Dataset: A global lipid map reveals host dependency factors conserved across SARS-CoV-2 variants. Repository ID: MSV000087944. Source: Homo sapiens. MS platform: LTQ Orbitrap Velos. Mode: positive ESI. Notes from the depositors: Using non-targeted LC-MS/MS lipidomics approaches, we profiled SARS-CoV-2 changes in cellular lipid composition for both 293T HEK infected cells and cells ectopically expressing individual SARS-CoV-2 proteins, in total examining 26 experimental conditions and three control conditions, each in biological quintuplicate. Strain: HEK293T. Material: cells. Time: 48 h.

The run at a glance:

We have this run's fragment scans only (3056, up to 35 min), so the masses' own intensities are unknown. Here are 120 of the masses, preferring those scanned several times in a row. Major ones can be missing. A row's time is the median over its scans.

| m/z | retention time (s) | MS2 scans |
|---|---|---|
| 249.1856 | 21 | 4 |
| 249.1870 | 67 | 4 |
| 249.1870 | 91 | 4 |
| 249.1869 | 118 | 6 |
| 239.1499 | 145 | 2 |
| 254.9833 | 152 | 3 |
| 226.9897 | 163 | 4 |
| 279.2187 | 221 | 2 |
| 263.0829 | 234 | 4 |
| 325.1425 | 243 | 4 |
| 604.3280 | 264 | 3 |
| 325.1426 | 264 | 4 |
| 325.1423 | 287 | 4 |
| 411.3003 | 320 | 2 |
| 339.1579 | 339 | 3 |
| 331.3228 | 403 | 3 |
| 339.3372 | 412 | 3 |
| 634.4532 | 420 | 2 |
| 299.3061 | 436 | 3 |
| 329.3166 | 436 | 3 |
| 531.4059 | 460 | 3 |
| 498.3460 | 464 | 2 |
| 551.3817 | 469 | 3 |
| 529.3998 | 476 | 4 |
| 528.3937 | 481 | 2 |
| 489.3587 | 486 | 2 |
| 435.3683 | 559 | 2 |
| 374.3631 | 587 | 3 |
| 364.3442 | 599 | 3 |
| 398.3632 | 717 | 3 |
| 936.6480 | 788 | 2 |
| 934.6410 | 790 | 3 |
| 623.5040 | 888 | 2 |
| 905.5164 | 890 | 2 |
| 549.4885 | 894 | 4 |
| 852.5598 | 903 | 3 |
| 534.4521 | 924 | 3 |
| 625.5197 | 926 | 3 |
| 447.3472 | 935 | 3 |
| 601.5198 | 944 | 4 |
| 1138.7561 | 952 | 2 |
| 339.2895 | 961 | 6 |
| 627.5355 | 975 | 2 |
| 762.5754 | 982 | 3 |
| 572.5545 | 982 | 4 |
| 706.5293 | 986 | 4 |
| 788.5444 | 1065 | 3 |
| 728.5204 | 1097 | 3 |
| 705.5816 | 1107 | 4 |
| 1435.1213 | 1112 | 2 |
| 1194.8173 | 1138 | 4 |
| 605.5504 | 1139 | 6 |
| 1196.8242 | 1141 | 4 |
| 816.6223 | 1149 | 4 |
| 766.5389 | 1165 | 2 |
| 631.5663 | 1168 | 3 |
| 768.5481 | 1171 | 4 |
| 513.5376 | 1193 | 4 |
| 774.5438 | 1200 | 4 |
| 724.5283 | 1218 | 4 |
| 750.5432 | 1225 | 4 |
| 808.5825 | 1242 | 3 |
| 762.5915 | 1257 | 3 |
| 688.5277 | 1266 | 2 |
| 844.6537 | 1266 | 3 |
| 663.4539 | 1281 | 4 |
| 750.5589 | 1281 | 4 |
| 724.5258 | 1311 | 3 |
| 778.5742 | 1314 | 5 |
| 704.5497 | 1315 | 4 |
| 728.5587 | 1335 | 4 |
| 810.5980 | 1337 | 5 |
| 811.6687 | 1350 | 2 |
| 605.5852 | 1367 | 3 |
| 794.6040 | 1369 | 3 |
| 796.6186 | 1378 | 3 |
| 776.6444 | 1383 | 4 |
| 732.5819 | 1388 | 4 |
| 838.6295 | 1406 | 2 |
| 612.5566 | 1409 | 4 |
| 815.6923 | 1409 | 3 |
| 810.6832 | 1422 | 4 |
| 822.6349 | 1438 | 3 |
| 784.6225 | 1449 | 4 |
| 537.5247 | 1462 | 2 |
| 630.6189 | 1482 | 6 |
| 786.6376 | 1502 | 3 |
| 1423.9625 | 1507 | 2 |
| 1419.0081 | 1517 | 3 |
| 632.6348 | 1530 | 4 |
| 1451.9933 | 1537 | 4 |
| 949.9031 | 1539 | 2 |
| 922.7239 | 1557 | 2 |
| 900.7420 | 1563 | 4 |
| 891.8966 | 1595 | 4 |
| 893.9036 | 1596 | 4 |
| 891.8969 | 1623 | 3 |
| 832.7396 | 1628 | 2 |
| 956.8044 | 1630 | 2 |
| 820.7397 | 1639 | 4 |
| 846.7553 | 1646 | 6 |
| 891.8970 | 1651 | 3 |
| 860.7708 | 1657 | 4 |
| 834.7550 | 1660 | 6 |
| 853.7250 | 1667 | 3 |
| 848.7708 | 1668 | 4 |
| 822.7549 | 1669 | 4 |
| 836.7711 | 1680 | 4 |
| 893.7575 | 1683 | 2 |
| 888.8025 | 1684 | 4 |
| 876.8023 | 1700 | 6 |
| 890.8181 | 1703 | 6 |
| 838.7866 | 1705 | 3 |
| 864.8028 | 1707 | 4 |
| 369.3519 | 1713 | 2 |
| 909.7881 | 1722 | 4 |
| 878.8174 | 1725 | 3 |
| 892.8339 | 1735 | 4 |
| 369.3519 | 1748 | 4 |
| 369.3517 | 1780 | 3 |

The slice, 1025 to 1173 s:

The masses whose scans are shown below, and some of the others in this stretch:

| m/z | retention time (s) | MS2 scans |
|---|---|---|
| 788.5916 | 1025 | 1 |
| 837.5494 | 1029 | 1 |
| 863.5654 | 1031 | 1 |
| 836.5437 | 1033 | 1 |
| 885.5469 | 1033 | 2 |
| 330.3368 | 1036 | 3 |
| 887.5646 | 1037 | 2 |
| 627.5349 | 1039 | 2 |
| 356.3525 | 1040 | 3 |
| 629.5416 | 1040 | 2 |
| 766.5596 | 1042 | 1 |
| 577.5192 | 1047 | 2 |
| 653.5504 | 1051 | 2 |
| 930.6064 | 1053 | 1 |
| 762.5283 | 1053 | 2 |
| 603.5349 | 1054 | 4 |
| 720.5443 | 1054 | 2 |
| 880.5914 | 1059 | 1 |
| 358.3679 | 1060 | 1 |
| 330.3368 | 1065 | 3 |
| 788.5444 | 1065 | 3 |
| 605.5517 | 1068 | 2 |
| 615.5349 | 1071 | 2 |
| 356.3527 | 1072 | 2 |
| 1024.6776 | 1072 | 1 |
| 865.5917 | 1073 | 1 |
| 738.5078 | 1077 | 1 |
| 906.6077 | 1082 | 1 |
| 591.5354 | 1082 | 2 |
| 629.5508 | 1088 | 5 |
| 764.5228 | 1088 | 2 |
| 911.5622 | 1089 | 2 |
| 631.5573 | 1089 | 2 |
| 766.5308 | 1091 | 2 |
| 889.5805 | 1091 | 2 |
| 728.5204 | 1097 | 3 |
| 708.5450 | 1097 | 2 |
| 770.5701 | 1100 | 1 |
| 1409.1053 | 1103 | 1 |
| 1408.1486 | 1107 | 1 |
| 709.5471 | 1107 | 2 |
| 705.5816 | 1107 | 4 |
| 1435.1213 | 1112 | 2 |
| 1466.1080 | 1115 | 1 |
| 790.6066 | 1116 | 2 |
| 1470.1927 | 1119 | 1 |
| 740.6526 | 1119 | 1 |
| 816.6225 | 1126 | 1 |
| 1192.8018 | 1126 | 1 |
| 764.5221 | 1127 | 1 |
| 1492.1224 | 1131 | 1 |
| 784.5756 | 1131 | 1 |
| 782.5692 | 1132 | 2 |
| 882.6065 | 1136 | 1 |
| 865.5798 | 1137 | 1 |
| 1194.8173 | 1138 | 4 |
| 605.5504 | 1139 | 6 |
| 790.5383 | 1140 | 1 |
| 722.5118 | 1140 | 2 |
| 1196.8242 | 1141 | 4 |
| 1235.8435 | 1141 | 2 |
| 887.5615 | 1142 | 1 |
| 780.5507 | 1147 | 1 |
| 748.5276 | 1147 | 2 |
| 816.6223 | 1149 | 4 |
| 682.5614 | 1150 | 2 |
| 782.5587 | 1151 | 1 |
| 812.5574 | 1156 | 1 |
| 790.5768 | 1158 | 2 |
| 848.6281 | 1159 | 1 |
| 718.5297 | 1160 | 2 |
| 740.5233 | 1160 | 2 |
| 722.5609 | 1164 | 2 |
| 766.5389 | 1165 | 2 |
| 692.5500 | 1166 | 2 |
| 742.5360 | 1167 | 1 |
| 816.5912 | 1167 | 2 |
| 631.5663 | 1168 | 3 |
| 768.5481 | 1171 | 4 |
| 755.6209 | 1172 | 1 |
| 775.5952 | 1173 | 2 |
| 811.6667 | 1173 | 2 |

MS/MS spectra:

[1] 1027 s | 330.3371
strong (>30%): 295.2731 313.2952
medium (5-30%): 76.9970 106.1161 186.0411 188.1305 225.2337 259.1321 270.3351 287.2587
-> Ion formula probably C20H44NO2+. Some main peaks are unassigned, so the spectrum may be mixed.

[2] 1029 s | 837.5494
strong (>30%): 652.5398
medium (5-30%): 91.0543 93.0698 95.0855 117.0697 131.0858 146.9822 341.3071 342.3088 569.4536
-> Ion formula C46H79NO10P+; adduct and structure open. What was isolated is the M+1 isotope of that ion.

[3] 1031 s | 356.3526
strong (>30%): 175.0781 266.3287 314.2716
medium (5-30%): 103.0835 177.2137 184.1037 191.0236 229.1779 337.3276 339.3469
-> Ion formula probably C22H46NO2+. Some main peaks are unassigned, so the spectrum may be mixed.

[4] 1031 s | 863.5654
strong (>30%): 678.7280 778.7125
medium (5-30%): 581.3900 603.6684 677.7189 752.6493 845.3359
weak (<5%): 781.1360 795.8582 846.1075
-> Ion formula probably C45H84O13P+. This ion alone may not settle the call. Some main peaks are unassigned, so the spectrum may be mixed.

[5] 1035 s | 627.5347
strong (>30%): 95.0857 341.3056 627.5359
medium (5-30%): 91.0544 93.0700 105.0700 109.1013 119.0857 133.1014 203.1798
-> Ion formula probably C41H71O4+.
Assigned peaks: 91.0544 C7H7+; 93.0700 C7H9+; 95.0857 C7H11+; 105.0700 C8H9+; 109.1013 C8H13+; 119.0857 C9H11+; 133.1014 C10H13+; 203.1798 C15H23+; 341.3056 C21H41O3+; 627.5359 C41H71O4+ precursor

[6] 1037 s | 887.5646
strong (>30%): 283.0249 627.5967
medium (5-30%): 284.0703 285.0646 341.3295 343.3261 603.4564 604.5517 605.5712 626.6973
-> Ion formula probably C47H84O13P+. This scan alone may not settle the call.

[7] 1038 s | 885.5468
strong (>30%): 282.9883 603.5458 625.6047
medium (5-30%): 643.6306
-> Ion formula probably C45H83NaO13P+. This scan alone may not settle the call.

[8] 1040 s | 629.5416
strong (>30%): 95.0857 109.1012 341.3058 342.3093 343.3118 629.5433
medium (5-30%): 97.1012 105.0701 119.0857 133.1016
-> Fragments with one fitting formula: 133.1016 C10H13+, 119.0857 C9H11+, 109.1012 C8H13+, 105.0701 C8H9+, 97.1012 C7H13+, 95.0857 C7H11+. No confident formula. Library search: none.

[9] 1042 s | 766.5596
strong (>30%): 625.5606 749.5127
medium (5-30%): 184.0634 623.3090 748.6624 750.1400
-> Ion formula probably C40H81NO10P+.

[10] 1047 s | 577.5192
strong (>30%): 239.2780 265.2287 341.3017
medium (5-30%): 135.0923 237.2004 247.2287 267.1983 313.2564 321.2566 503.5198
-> Ion formula probably C37H69O4+. This scan alone may not settle the call. Some main peaks are unassigned, so the spectrum may be mixed.

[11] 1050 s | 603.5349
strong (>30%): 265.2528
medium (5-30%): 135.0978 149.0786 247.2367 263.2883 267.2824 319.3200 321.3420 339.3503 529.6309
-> Ion formula probably C39H71O4+. Some main peaks are unassigned, so the spectrum may be mixed.

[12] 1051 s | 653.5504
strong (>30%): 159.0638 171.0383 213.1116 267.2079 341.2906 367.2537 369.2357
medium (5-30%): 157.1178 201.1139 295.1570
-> Ion formula C43H73O4+; adduct and structure open. This scan alone may not settle the call. Some main peaks are unassigned, so the spectrum may be mixed.

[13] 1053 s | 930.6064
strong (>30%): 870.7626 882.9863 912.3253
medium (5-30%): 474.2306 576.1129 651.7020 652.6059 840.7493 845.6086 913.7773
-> Ion formula probably C49H89NO13P+.

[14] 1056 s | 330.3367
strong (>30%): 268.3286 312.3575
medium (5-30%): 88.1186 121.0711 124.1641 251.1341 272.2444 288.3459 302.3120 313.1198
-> Ion formula probably C20H44NO2+. Some main peaks are unassigned, so the spectrum may be mixed.

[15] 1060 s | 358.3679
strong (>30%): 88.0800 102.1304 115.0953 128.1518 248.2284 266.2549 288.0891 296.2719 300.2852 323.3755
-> Ion formula probably C22H48NO2+.

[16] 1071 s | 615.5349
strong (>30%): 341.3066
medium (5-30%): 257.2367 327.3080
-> Ion formula probably C40H71O4+. This scan alone may not settle the call.

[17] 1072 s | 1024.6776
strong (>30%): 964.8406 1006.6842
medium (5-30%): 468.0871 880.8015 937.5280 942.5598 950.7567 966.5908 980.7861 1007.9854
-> Ion formula probably C52H98NO18+. This scan alone may not settle the call. Some main peaks are unassigned, so the spectrum may be mixed.

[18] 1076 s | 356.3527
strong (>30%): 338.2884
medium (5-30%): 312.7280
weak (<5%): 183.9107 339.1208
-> Ion formula C22H46NO2+; adduct and structure open. Some main peaks are unassigned, so the spectrum may be mixed.

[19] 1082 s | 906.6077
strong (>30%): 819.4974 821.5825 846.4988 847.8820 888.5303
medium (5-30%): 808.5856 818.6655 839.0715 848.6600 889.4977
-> Ion formula probably C47H89NO13P+.

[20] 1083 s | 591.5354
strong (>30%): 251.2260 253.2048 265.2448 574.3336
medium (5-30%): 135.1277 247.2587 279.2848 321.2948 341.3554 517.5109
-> Ion formula probably C38H71O4+. Some main peaks are unassigned, so the spectrum may be mixed.

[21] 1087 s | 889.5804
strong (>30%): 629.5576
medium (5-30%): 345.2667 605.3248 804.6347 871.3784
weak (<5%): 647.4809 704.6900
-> Ion formula probably C47H86O13P+.

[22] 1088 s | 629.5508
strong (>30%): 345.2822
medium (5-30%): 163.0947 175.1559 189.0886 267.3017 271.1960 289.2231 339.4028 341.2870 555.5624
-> Ion formula probably C41H73O4+. Some main peaks are unassigned, so the spectrum may be mixed.

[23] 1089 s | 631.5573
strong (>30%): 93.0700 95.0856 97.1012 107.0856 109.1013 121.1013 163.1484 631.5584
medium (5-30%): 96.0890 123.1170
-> Fragments with one fitting formula: 163.1484 C12H19+, 123.1170 C9H15+, 121.1013 C9H13+, 109.1013 C8H13+, 107.0856 C8H11+, 97.1012 C7H13+, 95.0856 C7H11+, 93.0700 C7H9+. No confident formula. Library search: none.

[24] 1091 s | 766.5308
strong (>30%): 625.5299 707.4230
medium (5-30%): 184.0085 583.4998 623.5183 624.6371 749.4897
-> Ion formula probably C43H75NO8P+. What was isolated is the M+2 isotope of that ion.

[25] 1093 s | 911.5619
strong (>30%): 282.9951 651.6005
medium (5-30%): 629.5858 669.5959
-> Likely formula C47H85O13P ([M+Na]+, ion C47H85NaO13P+). This scan alone may not settle the call. Estimated probability 0.76.

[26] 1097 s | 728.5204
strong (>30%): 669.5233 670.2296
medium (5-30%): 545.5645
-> Ion formula C38H76NNaO8P+; adduct and structure open. This scan alone may not settle the call.

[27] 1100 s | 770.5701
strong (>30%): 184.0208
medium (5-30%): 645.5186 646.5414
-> Ion formula probably C43H81NO8P+.

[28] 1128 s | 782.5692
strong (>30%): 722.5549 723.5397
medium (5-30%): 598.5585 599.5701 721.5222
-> Ion formula probably C44H81NO8P+.

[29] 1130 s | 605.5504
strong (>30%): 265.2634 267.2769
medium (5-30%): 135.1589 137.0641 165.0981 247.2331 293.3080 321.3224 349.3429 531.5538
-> Ion formula C39H73O4+; adduct and structure open. This scan alone may not settle the call. Some main peaks are unassigned, so the spectrum may be mixed.

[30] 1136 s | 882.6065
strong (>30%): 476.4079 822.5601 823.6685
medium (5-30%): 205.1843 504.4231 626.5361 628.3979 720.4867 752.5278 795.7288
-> Ion formula probably C45H89NO13P+. This ion alone may not settle the call.

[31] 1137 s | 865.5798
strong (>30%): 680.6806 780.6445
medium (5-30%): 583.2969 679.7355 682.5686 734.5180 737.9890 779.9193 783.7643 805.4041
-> Ion formula probably C45H86O13P+. This ion alone may not settle the call. Some main peaks are unassigned, so the spectrum may be mixed.

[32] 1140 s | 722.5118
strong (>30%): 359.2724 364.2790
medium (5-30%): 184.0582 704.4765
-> Ion formula C41H73NO7P+; adduct and structure open. This scan alone may not settle the call.

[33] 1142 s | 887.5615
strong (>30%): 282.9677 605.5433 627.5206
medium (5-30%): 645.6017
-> Ion formula probably C45H85NaO13P+. This scan alone may not settle the call.

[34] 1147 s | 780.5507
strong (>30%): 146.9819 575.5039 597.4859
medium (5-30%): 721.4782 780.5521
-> Likely formula C42H80NO8P ([M+Na]+, ion C42H80NNaO8P+). Estimated probability 0.83.
Assigned peaks: 146.9819 C2H5NaO4P+; 575.5039 C37H67O4+; 721.4782 C39H71NaO8P+ loss of C3H9N; 780.5521 C42H80NNaO8P+ precursor

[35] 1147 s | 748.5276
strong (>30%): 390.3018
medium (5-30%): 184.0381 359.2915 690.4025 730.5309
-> Ion formula C43H75NO7P+; adduct and structure open. Estimated probability 0.95. Likely class: Glycerophospholipids. This scan alone may not settle the call.
Assigned peaks: 390.3018 C24H40NO3+

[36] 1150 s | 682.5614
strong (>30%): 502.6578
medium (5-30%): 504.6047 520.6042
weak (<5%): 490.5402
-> Reads as inorganic or metal-containing ion. Estimated probability 0.65.

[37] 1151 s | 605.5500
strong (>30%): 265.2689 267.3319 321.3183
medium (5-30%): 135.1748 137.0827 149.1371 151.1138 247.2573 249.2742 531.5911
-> Ion formula probably C39H73O4+. Some main peaks are unassigned, so the spectrum may be mixed.

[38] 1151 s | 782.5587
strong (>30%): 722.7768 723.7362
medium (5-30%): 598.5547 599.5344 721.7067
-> Ion formula probably C42H80NNaO8P+. What was isolated is the M+2 isotope of that ion.

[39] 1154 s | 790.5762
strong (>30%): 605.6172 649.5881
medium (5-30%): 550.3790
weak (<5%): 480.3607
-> Ion formula probably C46H81NO7P+. This scan alone may not settle the call.

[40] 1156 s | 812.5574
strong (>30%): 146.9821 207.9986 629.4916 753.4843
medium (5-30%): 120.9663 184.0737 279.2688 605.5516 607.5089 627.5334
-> Ion formula probably C46H80NNaO7P+. This ion alone may not settle the call. Estimated probability 0.73.
Assigned peaks: 146.9821 C2H5NaO4P+; 207.9986 C3H8NNaO6P+; 279.2688 C19H35O+; 605.5516 C39H73O4+; 607.5089 C41H67O3+; 753.4843 C43H71NaO7P+ loss of C3H9N

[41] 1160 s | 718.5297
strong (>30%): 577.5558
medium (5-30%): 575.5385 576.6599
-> Tentative formulas, best first: C39H78NO6P2+ 0.41. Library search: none.

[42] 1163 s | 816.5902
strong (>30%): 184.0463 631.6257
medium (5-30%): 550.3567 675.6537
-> Ion formula probably C48H83NO7P+. This scan alone may not settle the call.

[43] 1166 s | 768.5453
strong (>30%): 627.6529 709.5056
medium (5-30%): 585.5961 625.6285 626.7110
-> Ion formula C43H77NO8P+; adduct and structure open. What was isolated is the M+2 isotope of that ion.

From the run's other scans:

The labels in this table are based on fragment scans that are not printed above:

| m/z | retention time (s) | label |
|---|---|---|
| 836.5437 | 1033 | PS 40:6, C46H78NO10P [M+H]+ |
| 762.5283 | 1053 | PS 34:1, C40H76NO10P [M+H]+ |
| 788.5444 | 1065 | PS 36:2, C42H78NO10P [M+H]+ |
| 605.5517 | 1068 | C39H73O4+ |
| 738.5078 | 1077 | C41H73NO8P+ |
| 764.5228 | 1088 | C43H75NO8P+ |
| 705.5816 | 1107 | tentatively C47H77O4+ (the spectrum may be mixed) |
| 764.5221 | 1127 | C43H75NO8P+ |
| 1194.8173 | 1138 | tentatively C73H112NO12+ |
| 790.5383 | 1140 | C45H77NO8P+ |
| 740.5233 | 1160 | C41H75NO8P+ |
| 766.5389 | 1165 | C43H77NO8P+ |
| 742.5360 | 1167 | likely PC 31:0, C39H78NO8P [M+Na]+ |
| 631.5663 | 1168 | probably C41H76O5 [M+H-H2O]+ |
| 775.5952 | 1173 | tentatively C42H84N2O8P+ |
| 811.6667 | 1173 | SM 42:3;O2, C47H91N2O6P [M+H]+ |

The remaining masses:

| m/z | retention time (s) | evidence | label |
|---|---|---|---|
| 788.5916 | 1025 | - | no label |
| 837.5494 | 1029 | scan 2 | perhaps an isotope peak of C46H79NO10P+ |
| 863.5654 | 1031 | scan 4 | tentatively C45H84O13P+ (the spectrum may be mixed) |
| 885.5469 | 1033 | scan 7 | tentatively C45H83NaO13P+ |
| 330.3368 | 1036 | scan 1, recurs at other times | tentatively C20H44NO2+ (the spectrum may be mixed) (perhaps background, or a peak's tail) |
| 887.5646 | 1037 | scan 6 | tentatively C47H84O13P+ |
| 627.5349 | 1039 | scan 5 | tentatively C41H71O4+ |
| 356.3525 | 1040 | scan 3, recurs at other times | tentatively C22H46NO2+ (the spectrum may be mixed) (perhaps background, or a peak's tail) |
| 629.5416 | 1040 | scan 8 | no label |
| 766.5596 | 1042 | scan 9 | tentatively C40H81NO10P+ |
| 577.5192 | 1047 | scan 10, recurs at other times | tentatively C37H69O4+ (the spectrum may be mixed) (perhaps background, or a peak's tail) |
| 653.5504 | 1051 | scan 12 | probably C43H73O4+ (the spectrum may be mixed) |
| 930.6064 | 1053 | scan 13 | tentatively C49H89NO13P+ |
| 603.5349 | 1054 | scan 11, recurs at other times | tentatively C39H71O4+ (the spectrum may be mixed) (perhaps background, or a peak's tail) |
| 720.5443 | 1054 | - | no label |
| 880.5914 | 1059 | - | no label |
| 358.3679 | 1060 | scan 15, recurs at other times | tentatively C22H48NO2+ (perhaps background, or a peak's tail) |
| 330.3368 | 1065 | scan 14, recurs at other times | tentatively C20H44NO2+ (the spectrum may be mixed) (perhaps background, or a peak's tail) |
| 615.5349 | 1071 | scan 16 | tentatively C40H71O4+ |
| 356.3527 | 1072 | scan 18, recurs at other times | probably C22H46NO2+ (the spectrum may be mixed) (perhaps background, or a peak's tail) |
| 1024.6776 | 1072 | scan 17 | tentatively C52H98NO18+ (the spectrum may be mixed) |
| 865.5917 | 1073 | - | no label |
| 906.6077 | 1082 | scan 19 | tentatively C47H89NO13P+ |
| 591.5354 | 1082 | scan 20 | tentatively C38H71O4+ (the spectrum may be mixed) |
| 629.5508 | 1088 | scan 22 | tentatively C41H73O4+ (the spectrum may be mixed) |
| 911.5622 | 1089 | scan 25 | probably C47H85O13P [M+Na]+ |
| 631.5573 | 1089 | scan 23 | no label |
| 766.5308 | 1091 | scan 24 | perhaps an isotope peak of C43H75NO8P+ |
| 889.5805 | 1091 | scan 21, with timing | probably [M+H]+ of the molecule that gives 911.5622 (C47H85O13P) |
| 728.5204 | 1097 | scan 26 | probably C38H76NNaO8P+ |
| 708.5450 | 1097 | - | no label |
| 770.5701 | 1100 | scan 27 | tentatively C43H81NO8P+ |
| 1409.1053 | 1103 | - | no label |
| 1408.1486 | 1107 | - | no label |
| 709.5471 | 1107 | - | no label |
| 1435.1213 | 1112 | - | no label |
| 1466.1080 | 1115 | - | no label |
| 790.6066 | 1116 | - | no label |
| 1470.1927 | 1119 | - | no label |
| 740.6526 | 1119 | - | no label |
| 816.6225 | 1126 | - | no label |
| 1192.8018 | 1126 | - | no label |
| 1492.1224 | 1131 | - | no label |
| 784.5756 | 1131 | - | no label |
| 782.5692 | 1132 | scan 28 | tentatively C44H81NO8P+ |
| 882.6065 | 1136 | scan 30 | tentatively C45H89NO13P+ |
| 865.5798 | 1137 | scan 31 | tentatively C45H86O13P+ (the spectrum may be mixed) |
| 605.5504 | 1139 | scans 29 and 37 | probably C39H73O4+ (the spectrum may be mixed) |
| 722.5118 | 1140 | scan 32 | probably C41H73NO7P+ |
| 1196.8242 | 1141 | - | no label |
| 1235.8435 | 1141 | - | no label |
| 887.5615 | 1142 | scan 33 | tentatively C45H85NaO13P+ |
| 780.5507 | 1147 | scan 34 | probably C42H80NO8P [M+Na]+ |
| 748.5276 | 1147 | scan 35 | probably C43H75NO7P+ |
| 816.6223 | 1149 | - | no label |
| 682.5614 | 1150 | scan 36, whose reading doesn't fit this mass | no label |
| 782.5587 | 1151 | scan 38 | perhaps an isotope peak of C42H80NNaO8P+ |
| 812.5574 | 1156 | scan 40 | tentatively C46H80NNaO7P+ |
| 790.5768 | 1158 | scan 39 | tentatively C46H81NO7P+ |
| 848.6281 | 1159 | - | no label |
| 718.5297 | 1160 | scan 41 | no label |
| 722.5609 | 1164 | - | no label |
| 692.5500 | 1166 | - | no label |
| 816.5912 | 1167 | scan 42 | tentatively C48H83NO7P+ |
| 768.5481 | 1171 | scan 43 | perhaps an isotope peak of C43H77NO8P+ |
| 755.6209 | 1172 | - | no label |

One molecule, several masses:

- At 1089 s, 2 masses probably come from one molecule, C47H85O13P: 911.5622 [M+Na]+ and 889.5805 [M+H]+.